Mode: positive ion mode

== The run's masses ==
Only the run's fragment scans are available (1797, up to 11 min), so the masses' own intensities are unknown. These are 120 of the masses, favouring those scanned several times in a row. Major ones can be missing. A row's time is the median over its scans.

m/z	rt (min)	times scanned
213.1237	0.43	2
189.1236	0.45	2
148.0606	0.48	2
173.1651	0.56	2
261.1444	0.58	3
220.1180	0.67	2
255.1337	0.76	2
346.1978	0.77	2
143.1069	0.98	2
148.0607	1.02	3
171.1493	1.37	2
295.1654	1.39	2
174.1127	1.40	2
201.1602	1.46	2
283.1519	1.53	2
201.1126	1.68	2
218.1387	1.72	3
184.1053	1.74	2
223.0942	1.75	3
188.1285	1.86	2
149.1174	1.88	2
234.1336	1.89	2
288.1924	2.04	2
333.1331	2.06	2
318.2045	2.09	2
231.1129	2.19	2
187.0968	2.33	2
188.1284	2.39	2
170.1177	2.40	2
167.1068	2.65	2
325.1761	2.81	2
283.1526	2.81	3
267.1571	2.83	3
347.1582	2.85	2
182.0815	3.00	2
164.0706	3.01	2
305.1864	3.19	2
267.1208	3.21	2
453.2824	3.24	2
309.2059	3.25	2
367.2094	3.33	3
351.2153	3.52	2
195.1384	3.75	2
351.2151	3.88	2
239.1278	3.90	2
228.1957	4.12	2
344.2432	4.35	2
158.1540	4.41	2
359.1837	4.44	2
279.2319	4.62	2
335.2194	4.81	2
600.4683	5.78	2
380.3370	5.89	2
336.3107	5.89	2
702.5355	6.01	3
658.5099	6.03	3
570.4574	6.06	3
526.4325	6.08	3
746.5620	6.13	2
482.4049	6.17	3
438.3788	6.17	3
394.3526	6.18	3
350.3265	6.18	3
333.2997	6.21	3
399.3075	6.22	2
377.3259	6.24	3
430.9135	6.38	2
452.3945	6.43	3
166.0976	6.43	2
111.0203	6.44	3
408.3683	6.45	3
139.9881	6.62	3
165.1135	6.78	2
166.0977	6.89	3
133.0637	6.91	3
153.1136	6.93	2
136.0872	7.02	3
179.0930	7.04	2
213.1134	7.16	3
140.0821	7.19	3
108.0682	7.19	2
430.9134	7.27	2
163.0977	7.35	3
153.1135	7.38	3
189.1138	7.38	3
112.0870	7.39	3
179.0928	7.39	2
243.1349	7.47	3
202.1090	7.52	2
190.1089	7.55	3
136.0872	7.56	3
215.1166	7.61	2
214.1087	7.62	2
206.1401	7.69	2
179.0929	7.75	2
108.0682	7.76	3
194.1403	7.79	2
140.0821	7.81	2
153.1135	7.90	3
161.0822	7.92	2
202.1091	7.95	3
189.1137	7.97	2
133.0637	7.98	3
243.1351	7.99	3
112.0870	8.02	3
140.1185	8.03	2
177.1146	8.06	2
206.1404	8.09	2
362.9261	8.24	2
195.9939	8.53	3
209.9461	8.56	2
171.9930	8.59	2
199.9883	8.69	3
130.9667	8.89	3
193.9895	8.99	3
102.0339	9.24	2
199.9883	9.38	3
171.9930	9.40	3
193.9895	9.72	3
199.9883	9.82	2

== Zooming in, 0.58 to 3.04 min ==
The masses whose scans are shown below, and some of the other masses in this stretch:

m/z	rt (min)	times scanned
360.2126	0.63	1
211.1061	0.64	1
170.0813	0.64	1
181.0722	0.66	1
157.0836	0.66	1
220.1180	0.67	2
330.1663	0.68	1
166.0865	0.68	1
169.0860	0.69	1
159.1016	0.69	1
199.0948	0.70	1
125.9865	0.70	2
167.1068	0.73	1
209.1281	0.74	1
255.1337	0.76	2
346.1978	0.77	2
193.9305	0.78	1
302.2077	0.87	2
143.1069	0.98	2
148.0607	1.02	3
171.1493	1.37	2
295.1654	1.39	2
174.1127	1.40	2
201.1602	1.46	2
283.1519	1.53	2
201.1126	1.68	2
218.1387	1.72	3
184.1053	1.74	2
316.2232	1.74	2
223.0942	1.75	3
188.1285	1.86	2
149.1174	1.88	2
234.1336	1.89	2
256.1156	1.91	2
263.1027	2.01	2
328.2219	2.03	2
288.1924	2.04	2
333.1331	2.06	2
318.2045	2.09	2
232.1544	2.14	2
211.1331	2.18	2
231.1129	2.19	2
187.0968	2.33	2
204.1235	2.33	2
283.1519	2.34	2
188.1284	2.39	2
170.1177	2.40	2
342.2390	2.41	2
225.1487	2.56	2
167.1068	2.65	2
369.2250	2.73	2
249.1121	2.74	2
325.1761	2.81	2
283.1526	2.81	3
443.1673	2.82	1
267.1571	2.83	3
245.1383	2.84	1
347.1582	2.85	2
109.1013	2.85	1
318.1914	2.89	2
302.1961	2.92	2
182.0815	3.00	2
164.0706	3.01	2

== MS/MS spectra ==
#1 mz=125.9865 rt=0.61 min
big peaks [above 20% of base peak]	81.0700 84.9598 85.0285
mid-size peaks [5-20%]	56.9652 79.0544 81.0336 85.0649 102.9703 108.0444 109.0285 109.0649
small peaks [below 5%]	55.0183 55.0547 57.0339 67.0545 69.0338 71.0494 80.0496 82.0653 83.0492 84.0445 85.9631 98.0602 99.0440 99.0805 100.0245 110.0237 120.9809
Reads as calcium adduct ion (CaC3H4NO2+). Confidence 0.65.

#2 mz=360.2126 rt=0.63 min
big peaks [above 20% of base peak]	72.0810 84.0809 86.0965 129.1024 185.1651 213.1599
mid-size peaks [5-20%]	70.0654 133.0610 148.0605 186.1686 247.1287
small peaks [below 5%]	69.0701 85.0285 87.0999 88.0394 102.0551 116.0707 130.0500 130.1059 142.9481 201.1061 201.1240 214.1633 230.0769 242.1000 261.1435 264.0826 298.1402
C16H30N3O6+; most likely C16H29N3O6 as [M+H]+. No structure assigned. Confidence 0.99. Likely class: Polypeptides.
Structure candidates for C16H29N3O6 [M+H]+, most likely first:
Val-Ile-Glu, CCC(C)C(NC(=O)C(N)C(C)C)C(=O)NC(CCC(=O)O)C(=O)O: 0.06
Leu-Val-Glu, CC(C)CC(N)C(=O)NC(C(=O)NC(CCC(=O)O)C(=O)O)C(C)C: 0.04
Ile-Val-Glu, CCC(C)C(N)C(=O)NC(C(=O)NC(CCC(=O)O)C(=O)O)C(C)C: 0.04
not listed: 0.86
Assigned peaks:
m/z 247.1287 C10H19N2O5+
m/z 213.1599 C11H21N2O2+
m/z 185.1651 C10H21N2O+
m/z 148.0605 C5H10NO4+
m/z 133.0610 C4H9N2O3+
m/z 129.1024 C6H13N2O+
m/z 116.0707 C5H10NO2+
m/z 86.0965 C5H12N+
m/z 84.0809 C5H10N+
m/z 72.0810 C4H10N+
m/z 70.0654 C4H8N+

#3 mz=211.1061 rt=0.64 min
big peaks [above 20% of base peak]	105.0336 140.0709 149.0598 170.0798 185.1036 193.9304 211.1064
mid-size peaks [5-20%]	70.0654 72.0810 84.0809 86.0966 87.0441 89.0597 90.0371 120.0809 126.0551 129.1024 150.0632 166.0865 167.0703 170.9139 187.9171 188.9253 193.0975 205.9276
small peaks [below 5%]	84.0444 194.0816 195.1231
Best ion formula, uncertain: C8H16N2NaO3+. This spectrum alone may not be enough to confirm it.

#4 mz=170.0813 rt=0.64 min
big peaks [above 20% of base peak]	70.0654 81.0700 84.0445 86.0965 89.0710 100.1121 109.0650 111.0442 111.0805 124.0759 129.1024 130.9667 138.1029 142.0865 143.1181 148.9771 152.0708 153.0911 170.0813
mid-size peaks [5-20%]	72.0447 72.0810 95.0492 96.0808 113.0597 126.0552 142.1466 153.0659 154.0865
The ion is C8H12NO3+. Confidence 0.99.
Assigned peaks:
m/z 170.0813 C8H12NO3+ (precursor)
m/z 152.0708 C8H10NO2+ loss of H2O
m/z 142.0865 C7H12NO2+ loss of CO
m/z 126.0552 C6H8NO2+ loss of C2H4O
m/z 124.0759 C7H10NO+ loss of CH2O2
m/z 113.0597 C6H9O2+ loss of C2H3NO
m/z 111.0805 C7H11O+ loss of CHNO2
m/z 111.0442 C6H7O2+ loss of C2H5NO
m/z 109.0650 C7H9O+ loss of CH3NO2
m/z 96.0808 C6H10N+ loss of C2H2O3
m/z 95.0492 C6H7O+ loss of C2H5NO2
m/z 86.0965 C5H12N+ loss of C3O3
m/z 84.0445 C4H6NO+ loss of C4H6O2
m/z 81.0700 C6H9+ loss of C2H3NO3
m/z 72.0810 C4H10N+ loss of C4H2O3
m/z 72.0447 C3H6NO+ loss of C5H6O2
m/z 70.0654 C4H8N+

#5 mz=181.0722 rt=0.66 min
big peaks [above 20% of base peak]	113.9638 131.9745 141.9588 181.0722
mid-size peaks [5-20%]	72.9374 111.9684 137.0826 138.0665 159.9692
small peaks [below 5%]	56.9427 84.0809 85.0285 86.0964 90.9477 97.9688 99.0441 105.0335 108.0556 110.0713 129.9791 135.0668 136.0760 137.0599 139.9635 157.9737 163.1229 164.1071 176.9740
The ion is C7H9N4O2+. Some main peaks are unassigned, so the spectrum may be mixed.

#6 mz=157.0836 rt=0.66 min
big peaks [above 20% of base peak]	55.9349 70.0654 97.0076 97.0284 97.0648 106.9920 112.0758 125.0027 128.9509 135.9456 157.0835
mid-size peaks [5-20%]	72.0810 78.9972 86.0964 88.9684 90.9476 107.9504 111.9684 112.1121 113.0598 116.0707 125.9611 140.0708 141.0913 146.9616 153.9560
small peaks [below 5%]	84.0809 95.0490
Small ions: 116.0707 C5H10NO2+, 113.0598 C6H9O2+, 112.0758 C6H10NO+, 97.0284 C5H5O2+.

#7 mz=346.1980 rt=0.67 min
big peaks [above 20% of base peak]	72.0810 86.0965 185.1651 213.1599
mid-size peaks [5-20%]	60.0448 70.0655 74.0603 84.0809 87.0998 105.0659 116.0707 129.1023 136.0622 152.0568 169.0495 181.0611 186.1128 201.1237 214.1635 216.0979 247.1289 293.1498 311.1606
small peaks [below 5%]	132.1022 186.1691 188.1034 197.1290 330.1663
C15H28N3O6+; most likely C15H27N3O6 as [M+H]+. No structure assigned. Confidence 0.97. Likely class: Polypeptides.
Structure candidates for C15H27N3O6 [M+H]+, most likely first:
Val-Leu-Asp, CC(C)CC(NC(=O)C(N)C(C)C)C(=O)NC(CC(=O)O)C(=O)O: 0.11
Val-Ile-Asp, CCC(C)C(NC(=O)C(N)C(C)C)C(=O)NC(CC(=O)O)C(=O)O: 0.05
Leu-Val-Asp, CC(C)CC(N)C(=O)NC(C(=O)NC(CC(=O)O)C(=O)O)C(C)C: 0.03
not listed: 0.81
Assigned peaks:
m/z 330.1663 C14H24N3O6+ loss of CH4
m/z 311.1606 C15H23N2O5+ loss of H2O + NH3
m/z 293.1498 C15H21N2O4+ loss of 2 H2O + NH3
m/z 247.1289 C10H19N2O5+ loss of C5H9NO
m/z 216.0979 C8H14N3O4+
m/z 213.1599 C11H21N2O2+
m/z 201.1237 C9H17N2O3+
m/z 197.1290 C10H17N2O2+
m/z 188.1034 C7H14N3O3+
m/z 186.1128 C9H16NO3+
m/z 185.1651 C10H21N2O+
m/z 181.0611 C8H9N2O3+
m/z 169.0495 C8H9O4+
m/z 132.1022 C6H14NO2+
m/z 129.1023 C6H13N2O+
m/z 116.0707 C5H10NO2+
m/z 105.0659 C3H9N2O2+
m/z 86.0965 C5H12N+
m/z 84.0809 C5H10N+
m/z 74.0603 C3H8NO+
m/z 72.0810 C4H10N+
m/z 70.0655 C4H8N+
m/z 60.0448 C2H6NO+

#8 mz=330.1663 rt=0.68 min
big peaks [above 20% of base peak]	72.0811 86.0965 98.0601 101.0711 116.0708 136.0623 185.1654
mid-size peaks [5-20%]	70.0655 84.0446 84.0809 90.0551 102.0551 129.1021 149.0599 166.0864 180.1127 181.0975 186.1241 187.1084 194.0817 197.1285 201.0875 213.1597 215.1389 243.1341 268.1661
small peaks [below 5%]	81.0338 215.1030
Tentatively Asp-Val-Pro, CC(C)C(NC(=O)C(N)CC(=O)O)C(=O)N1CCCC1C(=O)O or a related isomer (C14H23N3O6, [M+H]+). Confidence 0.59. Likely class: Carboxylic acids and derivatives. This scan alone may not settle the call.
Assigned peaks:
m/z 268.1661 C13H22N3O3+ loss of CH2O3
m/z 243.1341 C11H19N2O4+ loss of C3H5NO2
m/z 215.1389 C10H19N2O3+
m/z 215.1030 C9H15N2O4+
m/z 213.1597 C11H21N2O2+
m/z 201.0875 C8H13N2O4+
m/z 197.1285 C10H17N2O2+
m/z 194.0817 C10H12NO3+
m/z 187.1084 C8H15N2O3+
m/z 186.1241 C8H16N3O2+
m/z 185.1654 C10H21N2O+
m/z 181.0975 C9H13N2O2+
m/z 180.1127 C9H14N3O+
m/z 166.0864 C9H12NO2+
m/z 149.0599 C9H9O2+
m/z 136.0623 C7H8N2O+•
m/z 129.1021 C6H13N2O+
m/z 116.0708 C5H10NO2+
m/z 102.0551 C4H8NO2+
m/z 101.0711 C4H9N2O+
m/z 98.0601 C5H8NO+
m/z 90.0551 C3H8NO2+
m/z 86.0965 C5H12N+
m/z 84.0809 C5H10N+
m/z 84.0446 C4H6NO+
m/z 81.0338 C5H5O+
m/z 72.0811 C4H10N+
m/z 70.0655 C4H8N+

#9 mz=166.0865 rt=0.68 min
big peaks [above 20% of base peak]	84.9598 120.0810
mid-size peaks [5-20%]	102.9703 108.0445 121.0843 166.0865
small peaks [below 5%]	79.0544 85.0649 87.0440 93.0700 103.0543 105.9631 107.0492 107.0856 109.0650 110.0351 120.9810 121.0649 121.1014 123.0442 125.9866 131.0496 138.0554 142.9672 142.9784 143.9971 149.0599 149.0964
[M+H]+ of C9H11NO2, probably Phenylalanine, NC(Cc1ccccc1)C(=O)O. Some main peaks are unassigned, so the spectrum may be mixed.

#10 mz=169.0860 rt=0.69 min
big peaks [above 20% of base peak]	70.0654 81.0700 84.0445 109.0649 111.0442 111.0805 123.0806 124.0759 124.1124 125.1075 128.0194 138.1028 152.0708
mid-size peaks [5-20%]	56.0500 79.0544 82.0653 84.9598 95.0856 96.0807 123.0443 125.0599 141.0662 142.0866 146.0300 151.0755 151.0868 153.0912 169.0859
Losses from the precursor: H2O to 151.0755, CH2O2 to 123.0806, C2H6O to 123.0443, C2H4O2 to 109.0649. Small ions: 153.0912 C9H13O2+, 141.0662 C6H9N2O2+, 125.0599 C7H9O2+, 124.0759 C7H10NO+, 123.0806 C8H11O+, 123.0443 C7H7O2+, 111.0805 C7H11O+, 111.0442 C6H7O2+, 109.0649 C7H9O+, 96.0807 C6H10N+, 95.0856 C7H11+, 81.0700 C6H9+, 79.0544 C6H7+.

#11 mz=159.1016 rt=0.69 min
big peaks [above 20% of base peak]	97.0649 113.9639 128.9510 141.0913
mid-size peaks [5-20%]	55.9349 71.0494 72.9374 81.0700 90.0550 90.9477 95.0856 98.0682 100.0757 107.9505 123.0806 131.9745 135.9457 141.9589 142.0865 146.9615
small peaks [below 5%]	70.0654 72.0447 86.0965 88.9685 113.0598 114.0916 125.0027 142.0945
C8H15O3+; most likely C8H14O3 as [M+H]+. No structure assigned. Some main peaks are unassigned, so the spectrum may be mixed.

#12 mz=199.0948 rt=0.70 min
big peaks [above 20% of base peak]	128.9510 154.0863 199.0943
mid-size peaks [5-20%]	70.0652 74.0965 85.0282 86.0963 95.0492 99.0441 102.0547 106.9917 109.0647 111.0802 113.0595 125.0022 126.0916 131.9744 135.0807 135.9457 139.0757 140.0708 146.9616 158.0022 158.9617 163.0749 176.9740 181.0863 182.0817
Best ion formula, uncertain: C8H16NaO4+. This ion alone may not settle the call. Some main peaks are unassigned, so the spectrum may be mixed.

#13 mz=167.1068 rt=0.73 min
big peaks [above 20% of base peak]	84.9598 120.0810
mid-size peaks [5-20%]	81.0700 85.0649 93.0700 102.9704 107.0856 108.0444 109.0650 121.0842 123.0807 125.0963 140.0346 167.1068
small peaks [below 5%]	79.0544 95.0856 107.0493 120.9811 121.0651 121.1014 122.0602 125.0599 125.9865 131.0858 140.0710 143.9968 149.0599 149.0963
Losses from the precursor: C2H4O2 to 107.0856. Small ions: 125.0963 C8H13O+, 123.0807 C8H11O+, 120.0810 C8H10N+, 109.0650 C7H9O+, 108.0444 C6H6NO+, 107.0856 C8H11+, 93.0700 C7H9+, 85.0649 C5H9O+, 81.0700 C6H9+.

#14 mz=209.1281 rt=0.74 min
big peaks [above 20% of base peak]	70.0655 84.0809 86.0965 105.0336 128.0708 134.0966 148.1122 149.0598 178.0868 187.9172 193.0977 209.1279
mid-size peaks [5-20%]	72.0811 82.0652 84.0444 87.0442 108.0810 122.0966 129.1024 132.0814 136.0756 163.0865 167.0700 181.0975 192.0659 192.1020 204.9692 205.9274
Best ion formula, uncertain: C11H17N2O2+. Confidence 0.57.
Assigned peaks:
m/z 209.1279 C11H17N2O2+ (precursor)
m/z 193.0977 C10H13N2O2+ loss of CH4
m/z 192.1020 C11H14NO2+ loss of NH3
m/z 181.0975 C9H13N2O2+ loss of C2H4
m/z 178.0868 C10H12NO2+ loss of CH5N
m/z 163.0865 C9H11N2O+ loss of C2H6O
m/z 149.0598 C9H9O2+ loss of C2H8N2
m/z 148.1122 C10H14N+ loss of CH3NO2
m/z 136.0756 C8H10NO+ loss of C3H7NO
m/z 134.0966 C9H12N+ loss of C2H5NO2
m/z 132.0814 C9H10N+ loss of C2H7NO2
m/z 129.1024 C6H13N2O+ loss of C5H4O
m/z 128.0708 C6H10NO2+ loss of C5H7N
m/z 122.0966 C8H12N+ loss of C3H5NO2
m/z 108.0810 C7H10N+
m/z 105.0336 C7H5O+
m/z 87.0442 C4H7O2+
m/z 86.0965 C5H12N+
m/z 84.0809 C5H10N+
m/z 84.0444 C4H6NO+
m/z 82.0652 C5H8N+
m/z 72.0811 C4H10N+
m/z 70.0655 C4H8N+

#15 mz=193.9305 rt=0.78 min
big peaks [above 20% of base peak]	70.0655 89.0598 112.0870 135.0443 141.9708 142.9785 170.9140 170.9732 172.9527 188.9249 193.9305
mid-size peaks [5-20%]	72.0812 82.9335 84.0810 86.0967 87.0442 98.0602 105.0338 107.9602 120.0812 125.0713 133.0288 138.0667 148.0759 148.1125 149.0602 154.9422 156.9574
Reads as inorganic or metal-containing ion. This scan alone may not settle the call. Confidence 0.78.

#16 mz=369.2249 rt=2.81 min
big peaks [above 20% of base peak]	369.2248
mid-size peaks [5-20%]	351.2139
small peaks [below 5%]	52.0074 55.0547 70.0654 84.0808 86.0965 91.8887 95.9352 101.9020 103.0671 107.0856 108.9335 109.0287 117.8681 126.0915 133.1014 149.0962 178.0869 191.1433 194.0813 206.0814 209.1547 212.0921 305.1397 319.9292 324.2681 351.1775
Losses from the precursor: H2O to 351.2139. Small ions: 149.0962 C10H13O+, 133.1014 C10H13+, 126.0915 C7H12NO+, 109.0287 C6H5O2+, 107.0856 C8H11+, 86.0965 C5H12N+, 84.0808 C5H10N+, 70.0654 C4H8N+, 55.0547 C4H7+.

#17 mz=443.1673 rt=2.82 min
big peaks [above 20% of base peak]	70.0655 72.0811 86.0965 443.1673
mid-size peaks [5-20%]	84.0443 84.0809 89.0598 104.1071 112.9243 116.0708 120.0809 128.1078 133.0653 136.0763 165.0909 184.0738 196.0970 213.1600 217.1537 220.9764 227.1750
Small ions: 136.0763 C8H10NO+, 120.0809 C8H10N+, 116.0708 C5H10NO2+, 104.1071 C5H14NO+, 89.0598 C4H9O2+, 86.0965 C5H12N+, 84.0809 C5H10N+, 84.0443 C4H6NO+, 72.0811 C4H10N+, 70.0655 C4H8N+.

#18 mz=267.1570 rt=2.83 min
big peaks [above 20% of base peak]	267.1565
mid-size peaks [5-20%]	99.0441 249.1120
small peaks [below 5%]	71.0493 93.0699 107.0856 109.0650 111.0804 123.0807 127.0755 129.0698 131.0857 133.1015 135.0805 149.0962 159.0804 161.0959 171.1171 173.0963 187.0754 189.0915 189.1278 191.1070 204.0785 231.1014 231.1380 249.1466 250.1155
Best ion formula, uncertain: C13H24NaO4+. This scan alone may not settle the call.

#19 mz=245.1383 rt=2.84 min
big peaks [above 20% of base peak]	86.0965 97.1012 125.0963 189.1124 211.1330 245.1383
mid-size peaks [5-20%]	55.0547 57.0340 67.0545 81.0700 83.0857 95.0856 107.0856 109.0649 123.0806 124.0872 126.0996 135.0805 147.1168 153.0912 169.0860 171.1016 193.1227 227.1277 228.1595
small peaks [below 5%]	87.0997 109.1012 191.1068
Losses from the precursor: H2O to 227.1277, C6H10O5 to 83.0857. Small ions: 171.1016 C9H15O3+, 153.0912 C9H13O2+, 125.0963 C8H13O+, 124.0872 C6H10N3+, 123.0806 C8H11O+, 109.0649 C7H9O+, 107.0856 C8H11+, 97.1012 C7H13+, 95.0856 C7H11+, 86.0965 C5H12N+, 83.0857 C6H11+, 81.0700 C6H9+, 67.0545 C5H7+, 57.0340 C3H5O+, 55.0547 C4H7+.

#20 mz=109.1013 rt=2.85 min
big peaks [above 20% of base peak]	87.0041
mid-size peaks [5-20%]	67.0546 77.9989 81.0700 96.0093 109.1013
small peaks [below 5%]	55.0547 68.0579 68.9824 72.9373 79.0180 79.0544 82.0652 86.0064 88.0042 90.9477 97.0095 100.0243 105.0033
The ion is C8H13+. This scan alone may not settle the call. Some main peaks are unassigned, so the spectrum may be mixed.

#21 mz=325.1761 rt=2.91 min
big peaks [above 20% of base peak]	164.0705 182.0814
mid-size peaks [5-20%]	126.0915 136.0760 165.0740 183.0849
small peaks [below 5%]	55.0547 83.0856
Best ion formula, uncertain: C16H25N2O5+. This ion alone may not settle the call. Confidence 0.69.
Assigned peaks:
m/z 182.0814 C9H12NO3+
m/z 164.0705 C9H10NO2+
m/z 136.0760 C8H10NO+
m/z 126.0915 C7H12NO+

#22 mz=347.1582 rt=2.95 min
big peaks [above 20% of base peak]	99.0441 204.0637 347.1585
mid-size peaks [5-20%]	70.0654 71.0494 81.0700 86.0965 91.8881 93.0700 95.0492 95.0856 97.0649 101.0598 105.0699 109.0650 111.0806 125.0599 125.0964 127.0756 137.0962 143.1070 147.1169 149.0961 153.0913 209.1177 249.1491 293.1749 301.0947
Small ions: 153.0913 C9H13O2+, 149.0961 C10H13O+, 147.1169 C11H15+, 143.1070 C8H15O2+, 137.0962 C9H13O+, 127.0756 C7H11O2+, 125.0964 C8H13O+, 125.0599 C7H9O2+, 111.0806 C7H11O+, 109.0650 C7H9O+, 105.0699 C8H9+, 101.0598 C5H9O2+, 99.0441 C5H7O2+, 97.0649 C6H9O+, 95.0856 C7H11+, 95.0492 C6H7O+, 93.0700 C7H9+, 86.0965 C5H12N+, 81.0700 C6H9+, 71.0494 C4H7O+, 70.0654 C4H8N+.

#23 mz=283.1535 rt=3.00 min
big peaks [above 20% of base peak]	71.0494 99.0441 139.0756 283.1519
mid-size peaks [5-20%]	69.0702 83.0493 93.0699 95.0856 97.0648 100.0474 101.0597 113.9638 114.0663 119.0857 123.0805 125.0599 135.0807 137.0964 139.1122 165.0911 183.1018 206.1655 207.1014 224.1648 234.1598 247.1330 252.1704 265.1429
Formula candidates: C15H23O5+ 0.76. If right, neutral C15H22O5, [M+H]+. If C15H23O5+: fragments: 265.1429 C15H21O4+, 247.1330 C15H19O3+, 207.1014 C12H15O3+, 183.1018 C10H15O3+, 165.0911 C10H13O2+, 139.1122 C9H15O+, 139.0756 C8H11O2+, 137.0964 C9H13O+, 135.0807 C9H11O+, 125.0599 C7H9O2+, 123.0805 C8H11O+, 119.0857 C9H11+, 101.0597 C5H9O2+, 99.0441 C5H7O2+, 97.0648 C6H9O+, 95.0856 C7H11+, 93.0699 C7H9+, 83.0493 C5H7O+, 71.0494 C4H7O+, 69.0702 C5H9+. Losses from the precursor: C6H10O4 to 137.0964.

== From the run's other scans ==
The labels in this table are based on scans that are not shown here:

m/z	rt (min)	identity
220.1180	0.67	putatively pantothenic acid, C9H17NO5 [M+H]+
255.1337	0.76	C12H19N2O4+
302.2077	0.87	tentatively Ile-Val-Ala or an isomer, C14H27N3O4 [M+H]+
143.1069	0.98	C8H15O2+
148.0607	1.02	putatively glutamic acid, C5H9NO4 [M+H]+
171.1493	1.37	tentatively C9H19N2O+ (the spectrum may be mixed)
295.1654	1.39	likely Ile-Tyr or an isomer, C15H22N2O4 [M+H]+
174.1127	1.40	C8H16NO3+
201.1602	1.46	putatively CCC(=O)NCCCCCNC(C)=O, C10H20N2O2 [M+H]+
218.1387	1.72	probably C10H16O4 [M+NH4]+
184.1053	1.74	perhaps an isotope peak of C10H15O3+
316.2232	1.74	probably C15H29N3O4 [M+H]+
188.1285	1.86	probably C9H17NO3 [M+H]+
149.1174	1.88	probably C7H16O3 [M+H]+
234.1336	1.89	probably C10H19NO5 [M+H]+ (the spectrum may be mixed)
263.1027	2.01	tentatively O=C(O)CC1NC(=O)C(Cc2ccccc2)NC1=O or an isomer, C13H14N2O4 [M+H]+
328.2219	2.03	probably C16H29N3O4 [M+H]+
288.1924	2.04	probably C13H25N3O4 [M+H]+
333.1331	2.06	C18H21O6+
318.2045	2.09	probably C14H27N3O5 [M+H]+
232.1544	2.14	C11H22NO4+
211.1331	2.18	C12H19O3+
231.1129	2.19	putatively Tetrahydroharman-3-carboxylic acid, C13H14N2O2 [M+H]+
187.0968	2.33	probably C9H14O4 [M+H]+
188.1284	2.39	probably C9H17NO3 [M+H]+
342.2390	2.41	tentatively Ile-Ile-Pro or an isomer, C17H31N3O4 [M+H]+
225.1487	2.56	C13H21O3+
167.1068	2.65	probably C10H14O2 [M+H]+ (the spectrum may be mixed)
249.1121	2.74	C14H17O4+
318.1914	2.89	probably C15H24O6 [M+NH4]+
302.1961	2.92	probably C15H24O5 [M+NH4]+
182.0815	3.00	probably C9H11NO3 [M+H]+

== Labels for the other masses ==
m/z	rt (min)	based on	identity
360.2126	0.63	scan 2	probably C16H29N3O6 [M+H]+
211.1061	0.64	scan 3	tentatively C8H16N2NaO3+
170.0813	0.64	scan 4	C8H12NO3+
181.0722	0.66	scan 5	probably C7H9N4O2+ (the spectrum may be mixed)
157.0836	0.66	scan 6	unknown
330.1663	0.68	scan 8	tentatively Asp-Val-Pro or an isomer, C14H23N3O6 [M+H]+
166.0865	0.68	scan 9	likely Phenylalanine, C9H11NO2 [M+H]+ (the spectrum may be mixed)
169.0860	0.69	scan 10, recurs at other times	unknown (perhaps background, or a peak's tail)
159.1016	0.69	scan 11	probably C8H14O3 [M+H]+ (the spectrum may be mixed)
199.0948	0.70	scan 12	tentatively C8H16NaO4+ (the spectrum may be mixed)
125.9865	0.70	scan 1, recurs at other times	probably a calcium adduct ion (perhaps background, or a peak's tail)
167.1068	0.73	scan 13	unknown
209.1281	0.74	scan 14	tentatively C11H17N2O2+
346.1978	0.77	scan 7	probably C15H27N3O6 [M+H]+
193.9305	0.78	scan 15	probably an inorganic or metal-containing ion
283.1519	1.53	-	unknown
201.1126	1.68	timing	probably [M+H]+ of the molecule that gives 218.1387 (C10H16O4)
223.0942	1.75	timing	probably [M+Na]+ of the molecule that gives 218.1387 (C10H16O4)
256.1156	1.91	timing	probably [M+Na]+ of the molecule that gives 234.1336 (C10H19NO5)
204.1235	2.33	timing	probably [M+NH4]+ of the molecule that gives 187.0968 (C9H14O4)
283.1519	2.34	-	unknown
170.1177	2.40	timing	probably [M+H-H2O]+ of the molecule that gives 188.1284 (C9H17NO3)
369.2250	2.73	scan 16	unknown
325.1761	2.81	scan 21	tentatively C16H25N2O5+
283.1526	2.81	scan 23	unknown
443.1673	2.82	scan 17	unknown
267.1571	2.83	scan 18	tentatively C13H24NaO4+
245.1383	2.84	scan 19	unknown
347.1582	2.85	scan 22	unknown
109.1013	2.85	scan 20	probably C8H13+ (the spectrum may be mixed)
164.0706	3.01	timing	probably [M+H-H2O]+ of the molecule that gives 182.0815 (C9H11NO3)

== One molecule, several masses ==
- At 1.72 min, 3 masses probably come from one molecule, C10H16O4: 218.1387 [M+NH4]+, 201.1126 [M+H]+ and 223.0942 [M+Na]+.
- At 1.89 min, 2 masses probably come from one molecule, C10H19NO5: 234.1336 [M+H]+ and 256.1156 [M+Na]+.
- At 2.33 min, 2 masses probably come from one molecule, C9H14O4: 187.0968 [M+H]+ and 204.1235 [M+NH4]+.
- At 2.39 min, 2 masses probably come from one molecule, C9H17NO3: 188.1284 [M+H]+ and 170.1177 [M+H-H2O]+.
- At 3.00 min, 2 masses probably come from one molecule, C9H11NO3: 182.0815 [M+H]+ and 164.0706 [M+H-H2O]+.